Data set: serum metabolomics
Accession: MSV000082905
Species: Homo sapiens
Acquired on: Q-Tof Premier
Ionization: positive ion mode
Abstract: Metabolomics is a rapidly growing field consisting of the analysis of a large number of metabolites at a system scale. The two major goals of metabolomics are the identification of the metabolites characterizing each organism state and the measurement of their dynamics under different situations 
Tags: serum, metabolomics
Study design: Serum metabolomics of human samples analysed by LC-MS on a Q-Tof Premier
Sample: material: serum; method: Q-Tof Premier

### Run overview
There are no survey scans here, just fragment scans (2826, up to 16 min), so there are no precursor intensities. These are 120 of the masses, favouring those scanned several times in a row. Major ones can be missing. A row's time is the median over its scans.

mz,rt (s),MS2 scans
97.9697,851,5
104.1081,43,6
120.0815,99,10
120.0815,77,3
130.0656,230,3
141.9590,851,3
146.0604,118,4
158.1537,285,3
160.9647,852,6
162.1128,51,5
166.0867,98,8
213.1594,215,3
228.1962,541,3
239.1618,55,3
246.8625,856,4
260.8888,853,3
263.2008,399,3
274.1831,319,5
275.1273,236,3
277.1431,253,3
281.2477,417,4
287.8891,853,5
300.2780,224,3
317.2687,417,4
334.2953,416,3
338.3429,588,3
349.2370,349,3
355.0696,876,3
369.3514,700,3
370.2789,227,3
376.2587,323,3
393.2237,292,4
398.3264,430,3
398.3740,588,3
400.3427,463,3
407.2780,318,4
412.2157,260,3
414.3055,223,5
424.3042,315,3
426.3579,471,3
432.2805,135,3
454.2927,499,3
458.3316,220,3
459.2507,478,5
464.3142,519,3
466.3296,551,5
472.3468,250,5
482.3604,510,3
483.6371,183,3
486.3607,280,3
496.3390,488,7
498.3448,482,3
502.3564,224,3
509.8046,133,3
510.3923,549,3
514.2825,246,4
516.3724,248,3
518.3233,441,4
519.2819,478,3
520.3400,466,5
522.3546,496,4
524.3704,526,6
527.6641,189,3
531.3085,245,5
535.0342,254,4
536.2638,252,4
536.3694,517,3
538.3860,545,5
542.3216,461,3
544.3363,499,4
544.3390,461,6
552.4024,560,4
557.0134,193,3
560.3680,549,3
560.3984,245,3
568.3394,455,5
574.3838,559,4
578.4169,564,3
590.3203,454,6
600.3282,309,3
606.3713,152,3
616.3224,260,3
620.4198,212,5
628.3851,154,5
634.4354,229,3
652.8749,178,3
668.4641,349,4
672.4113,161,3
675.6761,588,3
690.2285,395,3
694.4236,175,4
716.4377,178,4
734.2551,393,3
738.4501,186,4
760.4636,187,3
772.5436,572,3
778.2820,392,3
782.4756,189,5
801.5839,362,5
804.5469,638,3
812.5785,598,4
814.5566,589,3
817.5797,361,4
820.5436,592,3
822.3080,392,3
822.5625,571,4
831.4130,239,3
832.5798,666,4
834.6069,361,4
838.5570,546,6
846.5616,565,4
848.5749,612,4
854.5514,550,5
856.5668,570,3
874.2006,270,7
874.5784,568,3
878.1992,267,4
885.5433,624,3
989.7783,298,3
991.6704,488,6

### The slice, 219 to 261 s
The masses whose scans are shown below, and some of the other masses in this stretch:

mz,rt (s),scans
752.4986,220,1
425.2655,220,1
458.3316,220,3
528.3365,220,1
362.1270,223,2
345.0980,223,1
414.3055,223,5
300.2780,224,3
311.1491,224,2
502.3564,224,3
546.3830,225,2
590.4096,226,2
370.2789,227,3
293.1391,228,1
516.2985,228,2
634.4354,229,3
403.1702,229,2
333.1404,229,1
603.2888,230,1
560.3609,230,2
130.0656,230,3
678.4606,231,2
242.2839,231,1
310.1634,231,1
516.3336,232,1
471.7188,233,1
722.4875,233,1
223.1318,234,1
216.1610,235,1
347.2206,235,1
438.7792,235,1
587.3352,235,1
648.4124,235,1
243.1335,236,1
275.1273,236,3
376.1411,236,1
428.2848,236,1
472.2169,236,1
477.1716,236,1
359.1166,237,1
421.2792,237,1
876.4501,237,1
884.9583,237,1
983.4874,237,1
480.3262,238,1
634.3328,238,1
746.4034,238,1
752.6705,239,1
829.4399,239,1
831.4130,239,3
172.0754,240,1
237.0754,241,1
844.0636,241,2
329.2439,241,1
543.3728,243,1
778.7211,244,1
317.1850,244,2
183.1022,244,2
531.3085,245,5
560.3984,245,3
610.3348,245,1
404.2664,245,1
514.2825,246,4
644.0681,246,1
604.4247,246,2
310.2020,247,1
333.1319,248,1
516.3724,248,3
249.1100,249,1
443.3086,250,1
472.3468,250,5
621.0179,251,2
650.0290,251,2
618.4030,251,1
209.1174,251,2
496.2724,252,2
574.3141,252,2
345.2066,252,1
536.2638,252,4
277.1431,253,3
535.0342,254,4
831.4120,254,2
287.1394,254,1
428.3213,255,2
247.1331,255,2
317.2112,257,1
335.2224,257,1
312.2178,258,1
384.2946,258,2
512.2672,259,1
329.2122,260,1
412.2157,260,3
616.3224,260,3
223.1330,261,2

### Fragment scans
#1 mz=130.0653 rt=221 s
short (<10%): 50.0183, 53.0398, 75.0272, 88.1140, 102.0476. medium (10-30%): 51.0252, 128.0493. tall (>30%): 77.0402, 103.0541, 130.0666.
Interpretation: Ion formula C9H8N+; adduct and structure open. Confidence 1.00.
Annotated peaks:
  m/z 130.0666 C9H8N+ (precursor)
  m/z 103.0541 C8H7+ (HCN lost)
  m/z 77.0402 C6H5+ (C3H3N lost)
  m/z 53.0398 C4H5+ (C5H3N lost)

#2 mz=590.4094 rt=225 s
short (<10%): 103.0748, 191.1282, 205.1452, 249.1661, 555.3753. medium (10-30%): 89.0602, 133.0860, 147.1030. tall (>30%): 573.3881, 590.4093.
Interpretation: Best ion formula, uncertain: C34H56NO7+. This spectrum alone may not be enough to confirm it. Confidence 0.54.
Annotated peaks:
  m/z 590.4093 C34H56NO7+ (precursor)
  m/z 555.3753 C34H51O6+ (H2O + NH3 lost)
  m/z 249.1661 C19H21+
  m/z 205.1452 C10H21O4+
  m/z 191.1282 C9H19O4+
  m/z 147.1030 C7H15O3+
  m/z 103.0748 C5H11O2+

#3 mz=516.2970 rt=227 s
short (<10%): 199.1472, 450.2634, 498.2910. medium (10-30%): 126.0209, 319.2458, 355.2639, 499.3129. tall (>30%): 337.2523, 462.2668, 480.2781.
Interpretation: Likely formula C26H45NO7S ([M+H]+, ion C26H46NO7S+). Confidence 0.92. Class: Steroids and steroid derivatives.
Possible structures for C26H45NO7S [M+H]+ (probability):
  0.08 CC(CCC(=O)NCCS(=O)(=O)O)C1CCC2C3(O)CCC4CC(O)CCC4(C)C3CC(O)C12C
  0.05 taurohyocholic acid, CC(CCC(=O)NCCS(=O)(=O)O)C1CCC2C3C(O)C(O)C4CC(O)CCC4(C)C3CCC12C
  0.87 not listed
Annotated peaks:
  m/z 498.2910 C26H44NO6S+ (H2O lost)
  m/z 480.2781 C26H42NO5S+ (2 H2O lost)
  m/z 462.2668 C26H40NO4S+ (3 H2O lost)
  m/z 355.2639 C24H35O2+
  m/z 337.2523 C24H33O+

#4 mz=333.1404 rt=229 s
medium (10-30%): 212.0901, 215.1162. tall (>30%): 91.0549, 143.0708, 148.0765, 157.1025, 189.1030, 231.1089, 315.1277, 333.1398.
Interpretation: By mass alone: 157.1025 C12H13+, 91.0549 C7H7+. Commonly read as 91.0549 (benzyl or tropylium), though other structures fit. Formula: undetermined. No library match.

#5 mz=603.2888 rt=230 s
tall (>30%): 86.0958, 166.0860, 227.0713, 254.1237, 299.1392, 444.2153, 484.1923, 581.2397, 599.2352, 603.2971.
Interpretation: By mass alone: 86.0958 C5H12N+. Commonly read as 86.0958 (leucine or isoleucine immonium), though other structures fit. Formula: undetermined. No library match.

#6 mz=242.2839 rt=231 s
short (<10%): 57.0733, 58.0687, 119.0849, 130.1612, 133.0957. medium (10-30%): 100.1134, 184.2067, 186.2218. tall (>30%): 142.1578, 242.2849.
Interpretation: Ion formula C16H36N+; adduct and structure open.

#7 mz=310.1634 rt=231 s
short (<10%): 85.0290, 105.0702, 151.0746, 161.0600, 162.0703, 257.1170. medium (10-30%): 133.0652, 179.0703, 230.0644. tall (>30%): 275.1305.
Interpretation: Best ion formula, uncertain: C16H24NO5+. Confidence 0.60.
Annotated peaks:
  m/z 275.1305 C16H19O4+ (H2O + NH3 lost)
  m/z 257.1170 C16H17O3+ (2 H2O + NH3 lost)
  m/z 179.0703 C10H11O3+ (C6H13NO2 lost)
  m/z 161.0600 C10H9O2+ (C6H15NO3 lost)
  m/z 151.0746 C9H11O2+ (C7H13NO3 lost)
  m/z 133.0652 C9H9O+ (C7H15NO4 lost)
  m/z 85.0290 C4H5O2+

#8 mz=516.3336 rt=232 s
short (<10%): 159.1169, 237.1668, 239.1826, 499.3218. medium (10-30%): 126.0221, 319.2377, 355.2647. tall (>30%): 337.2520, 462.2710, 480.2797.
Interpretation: Formula: undetermined. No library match.

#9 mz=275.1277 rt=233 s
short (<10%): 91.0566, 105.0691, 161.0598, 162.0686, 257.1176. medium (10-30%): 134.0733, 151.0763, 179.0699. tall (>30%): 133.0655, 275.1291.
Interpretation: Ion formula C16H19O4+; adduct and structure open. Confidence 0.96.
Annotated peaks:
  m/z 275.1291 C16H19O4+ (precursor)
  m/z 257.1176 C16H17O3+ (H2O lost)
  m/z 179.0699 C10H11O3+ (C6H8O lost)
  m/z 161.0598 C10H9O2+ (C6H10O2 lost)
  m/z 151.0763 C9H11O2+ (C7H8O2 lost)
  m/z 133.0655 C9H9O+ (C7H10O3 lost)
  m/z 105.0691 C8H9+ (C8H10O4 lost)

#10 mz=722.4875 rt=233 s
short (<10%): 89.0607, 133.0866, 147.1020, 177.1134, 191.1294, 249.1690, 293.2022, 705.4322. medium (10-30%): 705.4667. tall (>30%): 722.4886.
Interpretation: Neutral losses: NH3 to 705.4667. By mass alone: 89.0607 C4H9O2+. Commonly read as 89.0607 (polyethylene glycol unit), though other structures fit. Formula: undetermined. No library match.

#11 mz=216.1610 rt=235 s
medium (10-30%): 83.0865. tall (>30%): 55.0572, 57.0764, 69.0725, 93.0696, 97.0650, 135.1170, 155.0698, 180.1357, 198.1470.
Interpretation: By mass alone: 83.0865 C6H11+. Formula: undetermined. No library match.

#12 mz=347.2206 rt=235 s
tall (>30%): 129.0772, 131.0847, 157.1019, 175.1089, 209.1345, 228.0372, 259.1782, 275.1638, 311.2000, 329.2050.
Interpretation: Neutral losses: 2 H2O to 311.2000. By mass alone: 157.1019 C12H13+. Formula: undetermined. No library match.

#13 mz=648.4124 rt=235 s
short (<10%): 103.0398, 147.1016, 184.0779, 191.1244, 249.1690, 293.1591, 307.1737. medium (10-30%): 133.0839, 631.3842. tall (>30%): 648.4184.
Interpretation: By mass alone: 103.0398 C4H7O3+. Formula: undetermined. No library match.

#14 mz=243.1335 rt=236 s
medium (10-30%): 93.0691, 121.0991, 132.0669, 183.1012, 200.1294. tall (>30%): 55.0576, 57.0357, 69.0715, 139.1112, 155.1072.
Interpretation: Ion formula C11H19N2O4+; adduct and structure open. Confidence 0.99.
Possible structures for C11H18N2O4 [M+H]+ (probability):
  0.10 5-(2-hydroxyethyl)-5-pentyl-1,3-diazinane-2,4,6-trione, CCCCCC1(CCO)C(=O)NC(=O)NC1=O
  0.09 CC(C)CCC1(CCO)C(=O)NC(=O)NC1=O
  0.07 3'-Hydroxypentobarbital, CCC1(C(C)CC(C)O)C(=O)NC(=O)NC1=O
  0.06 5-ethyl-5-(5-hydroxypentan-2-yl)-1,3-diazinane-2,4,6-trione, CCC1(C(C)CCCO)C(=O)NC(=O)NC1=O
  0.68 not listed
Annotated peaks:
  m/z 200.1294 C10H18NO3+ (HNCO lost)
  m/z 183.1012 C10H15O3+ (CH4N2O lost)
  m/z 155.1072 C9H15O2+ (C2H4N2O2 lost)
  m/z 139.1112 C9H15O+ (C2H4N2O3 lost)
  m/z 132.0669 C5H10NO3+ (C6H9NO lost)
  m/z 121.0991 C4H13N2O2+ (C7H6O2 lost)
  m/z 93.0691 C7H9+ (C4H10N2O4 lost)
  m/z 69.0715 C5H9+ (C6H10N2O4 lost)

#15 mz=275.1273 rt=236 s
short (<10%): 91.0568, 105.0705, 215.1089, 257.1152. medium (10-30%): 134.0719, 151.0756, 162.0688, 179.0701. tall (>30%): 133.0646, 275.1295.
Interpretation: Ion formula C16H19O4+; adduct and structure open. Confidence 0.99.
Annotated peaks:
  m/z 275.1295 C16H19O4+ (precursor)
  m/z 215.1089 C14H15O2+ (C2H4O2 lost)
  m/z 179.0701 C10H11O3+ (C6H8O lost)
  m/z 151.0756 C9H11O2+ (C7H8O2 lost)
  m/z 133.0646 C9H9O+ (C7H10O3 lost)
  m/z 105.0705 C8H9+ (C8H10O4 lost)

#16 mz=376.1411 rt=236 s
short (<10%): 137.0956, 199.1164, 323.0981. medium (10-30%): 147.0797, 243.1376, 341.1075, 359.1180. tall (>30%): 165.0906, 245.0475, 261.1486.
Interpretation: Tentatively Cc1c(C)c2c(c(C)c1OS(=O)(=O)O)CCC(C)(CCC(=O)O)O2 (C16H22O7S, [M+NH4]+). Confidence 0.53.
Possible structures for C16H22O7S [M+NH4]+ (probability):
  0.53 Cc1c(C)c2c(c(C)c1OS(=O)(=O)O)CCC(C)(CCC(=O)O)O2
  0.14 Cc1c(C)c(OS(=O)(=O)O)c(C)c(CCC2(C)CCC(=O)O2)c1O
  0.33 not listed
Annotated peaks:
  m/z 359.1180 C16H23O7S+ (NH3 lost)
  m/z 341.1075 C16H21O6S+ (H2O + NH3 lost)
  m/z 323.0981 C16H19O5S+ (2 H2O + NH3 lost)
  m/z 245.0475 C10H13O5S+ (C6H13NO2 lost)
  m/z 199.1164 C11H19OS+ (C5H7NO6 lost)
  m/z 165.0906 C10H13O2+
  m/z 147.0797 C10H11O+
  m/z 137.0956 C9H13O+

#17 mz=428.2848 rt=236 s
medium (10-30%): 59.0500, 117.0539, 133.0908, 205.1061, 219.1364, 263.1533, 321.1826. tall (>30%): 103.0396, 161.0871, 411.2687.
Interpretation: By mass alone: 117.0539 C5H9O3+, 103.0396 C4H7O3+, 59.0500 C3H7O+. Formula: undetermined. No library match.

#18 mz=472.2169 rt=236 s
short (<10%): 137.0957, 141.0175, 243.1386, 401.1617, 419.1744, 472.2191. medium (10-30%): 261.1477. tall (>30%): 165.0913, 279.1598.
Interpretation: [M+NH4]+ of C22H30O10; probably alpha-CEHC glucuronide, Cc1c(C)c2c(c(C)c1OC1OC(C(=O)O)C(O)C(O)C1O)CCC(C)(CCC(=O)O)O2 or a near isomer. Confidence 0.84. Class: Organooxygen compounds.
Possible structures for C22H30O10 [M+NH4]+ (probability):
  0.35 alpha-CEHC glucuronide, Cc1c(C)c2c(c(C)c1OC1OC(C(=O)O)C(O)C(O)C1O)CCC(C)(CCC(=O)O)O2
  0.65 not listed
Annotated peaks:
  m/z 472.2191 C22H34NO10+ (precursor)
  m/z 419.1744 C22H27O8+ (2 H2O + NH3 lost)
  m/z 279.1598 C16H23O4+ (C6H11NO6 lost)
  m/z 261.1477 C16H21O3+
  m/z 243.1386 C16H19O2+
  m/z 165.0913 C10H13O2+

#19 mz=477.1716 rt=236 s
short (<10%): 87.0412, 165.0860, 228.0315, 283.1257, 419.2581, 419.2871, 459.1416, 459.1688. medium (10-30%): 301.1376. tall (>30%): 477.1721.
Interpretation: Appears at about the same time as scan 18, and together they fit one molecule, C22H30O10, as [M+NH4]+ there and [M+Na]+ here. The ion is then C22H30NaO10+.

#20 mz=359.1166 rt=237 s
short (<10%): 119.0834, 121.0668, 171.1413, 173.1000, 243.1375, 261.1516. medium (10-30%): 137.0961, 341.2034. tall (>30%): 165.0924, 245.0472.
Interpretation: Appears at about the same time as scan 16, and together they fit one molecule, C16H22O7S, as [M+NH4]+ there and [M+H]+ here. Tentatively Cc1c(C)c2c(c(C)c1OS(=O)(=O)O)CCC(C)(CCC(=O)O)O2 (C16H22O7S, [M+H]+). Confidence 0.58.
Possible structures for C16H22O7S [M+H]+ (probability):
  0.58 Cc1c(C)c2c(c(C)c1OS(=O)(=O)O)CCC(C)(CCC(=O)O)O2
  0.08 Cc1c(C)c(OS(=O)(=O)O)c(C)c(CCC2(C)CCC(=O)O2)c1O
  0.34 not listed
Annotated peaks:
  m/z 261.1516 C16H21O3+ (H2O4S lost)
  m/z 173.1000 C9H17OS+ (C7H6O6 lost)
  m/z 165.0924 C10H13O2+ (C6H10O5S lost)
  m/z 137.0961 C9H13O+

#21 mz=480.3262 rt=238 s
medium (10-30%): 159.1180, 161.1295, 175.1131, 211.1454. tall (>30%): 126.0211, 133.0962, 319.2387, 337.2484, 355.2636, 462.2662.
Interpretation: By mass alone: 159.1180 C12H15+. Formula: undetermined. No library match.

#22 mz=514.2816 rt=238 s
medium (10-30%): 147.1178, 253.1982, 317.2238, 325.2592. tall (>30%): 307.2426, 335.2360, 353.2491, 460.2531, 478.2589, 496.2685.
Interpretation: Likely formula C26H43NO7S ([M+H]+, ion C26H44NO7S+). Confidence 0.94.
Possible structures for C26H43NO7S [M+H]+ (probability):
  0.12 CC(=CCC(=O)NCCS(=O)(=O)O)C1CCC2C3C(O)C(O)C4CC(O)CCC4(C)C3CCC12C (in silico)
  0.88 not listed
Annotated peaks:
  m/z 460.2531 C26H38NO4S+ (3 H2O lost)
  m/z 353.2491 C24H33O2+
  m/z 335.2360 C24H31O+
  m/z 325.2592 C20H37OS+ (C6H7NO6 lost)
  m/z 307.2426 C23H31+
  m/z 147.1178 C11H15+

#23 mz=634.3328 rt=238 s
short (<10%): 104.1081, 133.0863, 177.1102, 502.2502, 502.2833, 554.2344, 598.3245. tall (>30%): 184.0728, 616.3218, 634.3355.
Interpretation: Likely formula C30H52NO11P ([M+H]+, ion C30H53NO11P+). Confidence 0.87.
Possible structures for C30H52NO11P [M+H]+ (probability):
  0.04 CCCCCC(O)C=CC1C(O)CC(=O)C1CC=CCCCC(=O)OCC(COP(=O)([O-])OCC[N+](C)(C)C)OC(C)=O
  0.03 CCCCCC(O)C=CC1C(O)CC(=O)C1CC=CCCCC(=O)OC(COC(C)=O)COP(=O)([O-])OCC[N+](C)(C)C
  0.93 not listed
Annotated peaks:
  m/z 634.3355 C30H53NO11P+ (precursor)
  m/z 616.3218 C30H51NO10P+ (H2O lost)
  m/z 184.0728 C5H15NO4P+
  m/z 133.0863 C6H13O3+
  m/z 104.1081 C5H14NO+

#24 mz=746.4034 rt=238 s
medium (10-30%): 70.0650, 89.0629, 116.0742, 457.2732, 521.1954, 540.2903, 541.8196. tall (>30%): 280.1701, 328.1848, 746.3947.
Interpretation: By mass alone: 70.0650 C4H8N+. Commonly read as 70.0650 (proline immonium), though other structures fit. Formula: undetermined. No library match.

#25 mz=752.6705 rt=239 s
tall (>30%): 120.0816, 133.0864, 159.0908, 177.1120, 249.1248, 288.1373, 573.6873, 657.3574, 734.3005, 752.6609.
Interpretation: By mass alone: 120.0816 C8H10N+. Commonly read as 120.0816 (phenylalanine immonium), though other structures fit. Ranked ion formulas (unconfirmed): C46H90NO6+, score 0.08. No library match.

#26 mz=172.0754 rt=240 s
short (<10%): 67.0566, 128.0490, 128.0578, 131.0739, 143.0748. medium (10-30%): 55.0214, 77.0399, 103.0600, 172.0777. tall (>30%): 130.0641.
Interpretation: Best ion formula, uncertain: C11H10NO+. This spectrum alone may not be enough to confirm it.

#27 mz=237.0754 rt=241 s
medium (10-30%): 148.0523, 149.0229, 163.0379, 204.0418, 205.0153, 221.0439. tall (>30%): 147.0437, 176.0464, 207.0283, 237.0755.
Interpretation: Tentative: 6,7,8-trimethoxychromen-2-one (C12H12O5, [M+H]+), c1cc(=O)oc2c(OC)c(OC)c(OC)cc12, or a close isomer.
Annotated peaks:
  m/z 237.0755 C12H13O5+ (precursor)
  m/z 221.0439 C11H9O5+ (CH4 lost)
  m/z 207.0283 C10H7O5+ (C2H6 lost)
  m/z 147.0437 C9H7O2+ (C3H6O3 lost)

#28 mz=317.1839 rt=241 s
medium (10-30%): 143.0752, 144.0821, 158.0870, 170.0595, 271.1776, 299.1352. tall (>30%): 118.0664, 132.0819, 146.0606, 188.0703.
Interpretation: Likely formula C18H24N2O3 ([M+H]+, ion C18H25N2O3+). Confidence 0.95.
Annotated peaks:
  m/z 188.0703 C11H10NO2+ (C7H15NO lost)
  m/z 170.0595 C11H8NO+ (C7H17NO2 lost)
  m/z 146.0606 C9H8NO+ (C9H17NO2 lost)
  m/z 144.0821 C10H10N+ (C8H15NO3 lost)
  m/z 132.0819 C9H10N+ (C9H15NO3 lost)
  m/z 118.0664 C8H8N+ (C10H17NO3 lost)

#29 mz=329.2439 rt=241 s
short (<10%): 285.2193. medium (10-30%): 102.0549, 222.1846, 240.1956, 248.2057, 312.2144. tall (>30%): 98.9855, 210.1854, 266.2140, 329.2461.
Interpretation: By mass alone: 102.0549 C4H8NO2+. Formula: undetermined. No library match.

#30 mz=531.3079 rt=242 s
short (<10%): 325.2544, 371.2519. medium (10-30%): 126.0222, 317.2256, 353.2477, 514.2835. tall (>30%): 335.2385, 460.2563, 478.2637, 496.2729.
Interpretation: Appears at about the same time as scan 22, and the two masses fit one molecule, C26H43NO7S, as [M+H]+ there and [M+NH4]+ here. So this ion is probably C26H47N2O7S+.
Annotated peaks:
  m/z 514.2835 C26H44NO7S+ (NH3 lost)
  m/z 496.2729 C26H42NO6S+ (H2O + NH3 lost)
  m/z 478.2637 C26H40NO5S+ (2 H2O + NH3 lost)
  m/z 460.2563 C26H38NO4S+
  m/z 371.2519 C23H35N2S+
  m/z 325.2544 C23H33O+
  m/z 126.0222 C2H8NO3S+

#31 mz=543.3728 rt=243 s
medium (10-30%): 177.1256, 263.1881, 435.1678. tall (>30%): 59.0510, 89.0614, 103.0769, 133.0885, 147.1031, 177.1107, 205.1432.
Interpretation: Best ion formula, uncertain: C26H55O11+.

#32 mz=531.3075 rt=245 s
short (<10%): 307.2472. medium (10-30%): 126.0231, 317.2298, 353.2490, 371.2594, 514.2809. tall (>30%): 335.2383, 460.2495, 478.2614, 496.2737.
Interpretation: Comes out with scan 22, and the two masses fit one molecule, C26H43NO7S, as [M+H]+ there and [M+NH4]+ here. The ion is then C26H47N2O7S+.
Annotated peaks:
  m/z 514.2809 C26H44NO7S+ (NH3 lost)
  m/z 496.2737 C26H42NO6S+ (H2O + NH3 lost)
  m/z 478.2614 C26H40NO5S+ (2 H2O + NH3 lost)
  m/z 371.2594 C24H35O3+
  m/z 126.0231 C2H8NO3S+

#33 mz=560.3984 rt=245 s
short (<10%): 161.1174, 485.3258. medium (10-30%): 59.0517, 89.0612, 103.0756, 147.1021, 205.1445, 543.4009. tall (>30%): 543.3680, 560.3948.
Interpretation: By mass alone: 89.0612 C4H9O2+. Commonly read as 89.0612 (polyethylene glycol unit), though other structures fit. Formula: undetermined. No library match.

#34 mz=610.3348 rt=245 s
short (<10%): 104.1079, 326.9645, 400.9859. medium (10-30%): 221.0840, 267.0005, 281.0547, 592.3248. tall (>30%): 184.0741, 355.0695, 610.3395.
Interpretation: Neutral losses: H2O to 592.3248. By mass alone: 104.1079 C5H14NO+. Formula: undetermined. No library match.

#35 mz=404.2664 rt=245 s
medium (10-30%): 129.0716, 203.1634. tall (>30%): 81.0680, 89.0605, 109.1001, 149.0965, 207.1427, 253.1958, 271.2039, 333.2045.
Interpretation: By mass alone: 129.0716 C10H9+, 89.0605 C4H9O2+. Commonly read as 89.0605 (polyethylene glycol unit), though other structures fit. Formula: undetermined. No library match.

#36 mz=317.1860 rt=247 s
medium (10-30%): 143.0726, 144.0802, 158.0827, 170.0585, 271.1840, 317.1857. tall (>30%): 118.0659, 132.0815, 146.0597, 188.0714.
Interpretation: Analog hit: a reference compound | CCC(C)C(NC(Cc1c[nH]c2ccccc12)C(=O)O)C(=O)O | [M+H]+ | delta -1.9793 | +CH2 -O. Ion C18H25N2O3+, neutral C18H24N2O3. Treat the relationship as a lead only.
Annotated peaks:
  m/z 317.1857 C18H25N2O3+ (precursor)
  m/z 271.1840 C17H23N2O+ (CH2O2 lost)
  m/z 188.0714 C11H10NO2+ (C7H15NO lost)
  m/z 158.0827 C7H12NO3+ (C11H13N lost)
  m/z 146.0597 C9H8NO+ (C9H17NO2 lost)
  m/z 144.0802 C10H10N+ (C8H15NO3 lost)
  m/z 132.0815 C9H10N+ (C9H15NO3 lost)
  m/z 118.0659 C8H8N+ (C10H17NO3 lost)

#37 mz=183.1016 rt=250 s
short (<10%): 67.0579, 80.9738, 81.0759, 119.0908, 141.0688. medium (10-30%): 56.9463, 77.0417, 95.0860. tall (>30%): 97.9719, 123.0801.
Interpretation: Likely formula C10H14O3 ([M+H]+, ion C10H15O3+). Confidence 0.90.
Annotated peaks:
  m/z 123.0801 C8H11O+ (C2H4O2 lost)
  m/z 95.0860 C7H11+ (C3H4O3 lost)

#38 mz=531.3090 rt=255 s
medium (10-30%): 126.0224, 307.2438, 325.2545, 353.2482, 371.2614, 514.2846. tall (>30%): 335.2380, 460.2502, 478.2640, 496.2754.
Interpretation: This mass peaks at the same time as that of scan 22, and together they fit one molecule, C26H43NO7S, as [M+H]+ there and [M+NH4]+ here. So this ion is probably C26H47N2O7S+.
Annotated peaks:
  m/z 514.2846 C26H44NO7S+ (NH3 lost)
  m/z 496.2754 C26H42NO6S+ (H2O + NH3 lost)
  m/z 478.2640 C26H40NO5S+ (2 H2O + NH3 lost)
  m/z 126.0224 C2H8NO3S+

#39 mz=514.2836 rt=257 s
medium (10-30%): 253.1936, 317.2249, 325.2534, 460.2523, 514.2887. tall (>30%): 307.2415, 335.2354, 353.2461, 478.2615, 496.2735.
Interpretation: Ion formula C26H44NO7S+; adduct and structure open. A better scan would help confirm this. Confidence 0.98.
Annotated peaks:
  m/z 514.2887 C26H44NO7S+ (precursor)
  m/z 496.2735 C26H42NO6S+ (H2O lost)
  m/z 478.2615 C26H40NO5S+ (2 H2O lost)
  m/z 460.2523 C26H38NO4S+ (3 H2O lost)
  m/z 353.2461 C24H33O2+
  m/z 335.2354 C24H31O+
  m/z 325.2534 C23H33O+
  m/z 307.2415 C23H31+

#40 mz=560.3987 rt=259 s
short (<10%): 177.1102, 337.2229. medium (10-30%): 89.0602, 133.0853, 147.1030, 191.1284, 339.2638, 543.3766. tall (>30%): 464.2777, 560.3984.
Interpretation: Neutral losses: NH3 to 543.3766. By mass alone: 89.0602 C4H9O2+. Commonly read as 89.0602 (polyethylene glycol unit), though other structures fit. Formula: undetermined. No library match.

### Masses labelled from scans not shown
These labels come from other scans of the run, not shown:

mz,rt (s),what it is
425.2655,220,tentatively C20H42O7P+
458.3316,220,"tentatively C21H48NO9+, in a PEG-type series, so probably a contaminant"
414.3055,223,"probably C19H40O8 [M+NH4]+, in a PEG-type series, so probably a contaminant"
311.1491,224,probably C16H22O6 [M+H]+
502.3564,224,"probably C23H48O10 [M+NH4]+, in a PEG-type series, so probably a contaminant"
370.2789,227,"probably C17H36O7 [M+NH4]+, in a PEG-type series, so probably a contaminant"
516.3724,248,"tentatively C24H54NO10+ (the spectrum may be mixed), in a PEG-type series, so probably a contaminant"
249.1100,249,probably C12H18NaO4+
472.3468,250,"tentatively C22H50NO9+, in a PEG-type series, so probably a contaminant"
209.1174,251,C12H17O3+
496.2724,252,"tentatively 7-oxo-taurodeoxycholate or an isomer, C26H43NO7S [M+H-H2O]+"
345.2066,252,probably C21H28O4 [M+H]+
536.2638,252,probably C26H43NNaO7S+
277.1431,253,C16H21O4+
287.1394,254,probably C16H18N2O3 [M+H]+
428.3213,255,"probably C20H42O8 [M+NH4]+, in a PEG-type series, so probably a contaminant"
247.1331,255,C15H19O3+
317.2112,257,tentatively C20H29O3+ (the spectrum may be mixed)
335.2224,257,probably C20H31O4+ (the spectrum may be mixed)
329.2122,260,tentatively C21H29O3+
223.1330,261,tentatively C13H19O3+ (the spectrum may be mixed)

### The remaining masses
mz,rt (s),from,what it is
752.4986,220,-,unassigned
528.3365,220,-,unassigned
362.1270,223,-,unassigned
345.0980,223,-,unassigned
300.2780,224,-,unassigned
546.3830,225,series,"probably a PEG-type polymer or detergent, in a series 44.026 Da apart in neutral mass"
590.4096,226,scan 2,"tentatively C34H56NO7+, in a PEG-type series, so probably a contaminant"
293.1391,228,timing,probably [M+H-H2O]+ of the molecule that gives 311.1491 (C16H22O6)
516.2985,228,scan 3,probably C26H45NO7S [M+H]+
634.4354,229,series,"probably a PEG-type polymer or detergent, in a series 44.026 Da apart in neutral mass"
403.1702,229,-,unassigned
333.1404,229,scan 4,unassigned
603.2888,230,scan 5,unassigned
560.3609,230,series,"probably a PEG-type polymer or detergent, in a series 44.026 Da apart in neutral mass"
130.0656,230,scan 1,C9H8N+
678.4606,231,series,"probably a PEG-type polymer or detergent, in a series 44.026 Da apart in neutral mass"
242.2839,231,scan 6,probably C16H36N+
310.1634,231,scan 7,tentatively C16H24NO5+
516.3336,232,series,"probably a PEG-type polymer or detergent, in a series 44.026 Da apart in neutral mass"
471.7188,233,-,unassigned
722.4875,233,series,"probably a PEG-type polymer or detergent, in a series 44.026 Da apart in neutral mass"
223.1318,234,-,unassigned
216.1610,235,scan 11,unassigned
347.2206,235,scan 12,unassigned
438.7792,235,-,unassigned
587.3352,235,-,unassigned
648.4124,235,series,"probably a PEG-type polymer or detergent, in a series 44.026 Da apart in neutral mass"
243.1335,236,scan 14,C11H19N2O4+
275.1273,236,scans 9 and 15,C16H19O4+
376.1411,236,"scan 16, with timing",probably [M+NH4]+ of the molecule that gives 359.1166 (C16H22O7S)
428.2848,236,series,"probably a PEG-type polymer or detergent, in a series 44.026 Da apart in neutral mass"
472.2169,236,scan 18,"likely alpha-CEHC glucuronide or an isomer, C22H30O10 [M+NH4]+"
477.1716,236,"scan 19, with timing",probably [M+Na]+ of the molecule that gives 472.2169 (likely alpha-CEHC glucuronide or an isomer)
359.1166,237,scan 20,"tentatively Cc1c(C)c2c(c(C)c1OS(=O)(=O)O)CCC(C)(CCC(=O)O)O2, C16H22O7S [M+H]+"
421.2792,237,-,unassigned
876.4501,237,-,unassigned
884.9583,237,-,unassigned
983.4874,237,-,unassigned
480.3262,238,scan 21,unassigned
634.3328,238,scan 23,probably C30H52NO11P [M+H]+
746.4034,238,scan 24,unassigned
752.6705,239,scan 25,unassigned
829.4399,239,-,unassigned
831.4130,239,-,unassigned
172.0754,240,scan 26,tentatively C11H10NO+
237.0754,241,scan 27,"tentatively 6,7,8-trimethoxychromen-2-one or an isomer, C12H12O5 [M+H]+"
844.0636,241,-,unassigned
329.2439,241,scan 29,unassigned
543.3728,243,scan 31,tentatively C26H55O11+
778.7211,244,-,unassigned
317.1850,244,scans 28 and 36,probably C18H24N2O3 [M+H]+
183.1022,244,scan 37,probably C10H14O3 [M+H]+
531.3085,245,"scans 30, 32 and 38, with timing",probably [M+NH4]+ of the molecule that gives 514.2825 (C26H43NO7S)
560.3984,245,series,"probably a PEG-type polymer or detergent, in a series 44.026 Da apart in neutral mass"
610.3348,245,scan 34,unassigned
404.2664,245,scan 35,unassigned
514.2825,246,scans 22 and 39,probably C26H43NO7S [M+H]+
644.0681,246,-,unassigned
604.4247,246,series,"probably a PEG-type polymer or detergent, in a series 44.026 Da apart in neutral mass"
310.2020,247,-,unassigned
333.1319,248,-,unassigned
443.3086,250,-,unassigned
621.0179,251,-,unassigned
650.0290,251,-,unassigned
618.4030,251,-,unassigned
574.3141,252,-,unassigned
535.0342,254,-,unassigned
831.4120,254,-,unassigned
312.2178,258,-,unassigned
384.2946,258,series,"probably a PEG-type polymer or detergent, in a series 44.026 Da apart in neutral mass"
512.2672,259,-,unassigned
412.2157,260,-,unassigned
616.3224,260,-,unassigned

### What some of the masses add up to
- At 224 s, 2 masses probably come from one molecule, C16H22O6: 311.1491 [M+H]+ and 293.1391 [M+H-H2O]+.
- At 236 s, 2 masses probably come from one molecule, likely alpha-CEHC glucuronide or an isomer (C22H30O10): 472.2169 [M+NH4]+ and 477.1716 [M+Na]+.
- At 237 s, 2 masses probably come from one molecule, tentatively Cc1c(C)c2c(c(C)c1OS(=O)(=O)O)CCC(C)(CCC(=O)O)O2 (C16H22O7S): 359.1166 [M+H]+ and 376.1411 [M+NH4]+.
- At 246 s, 2 masses probably come from one molecule, C26H43NO7S: 514.2825 [M+H]+ and 531.3085 [M+NH4]+.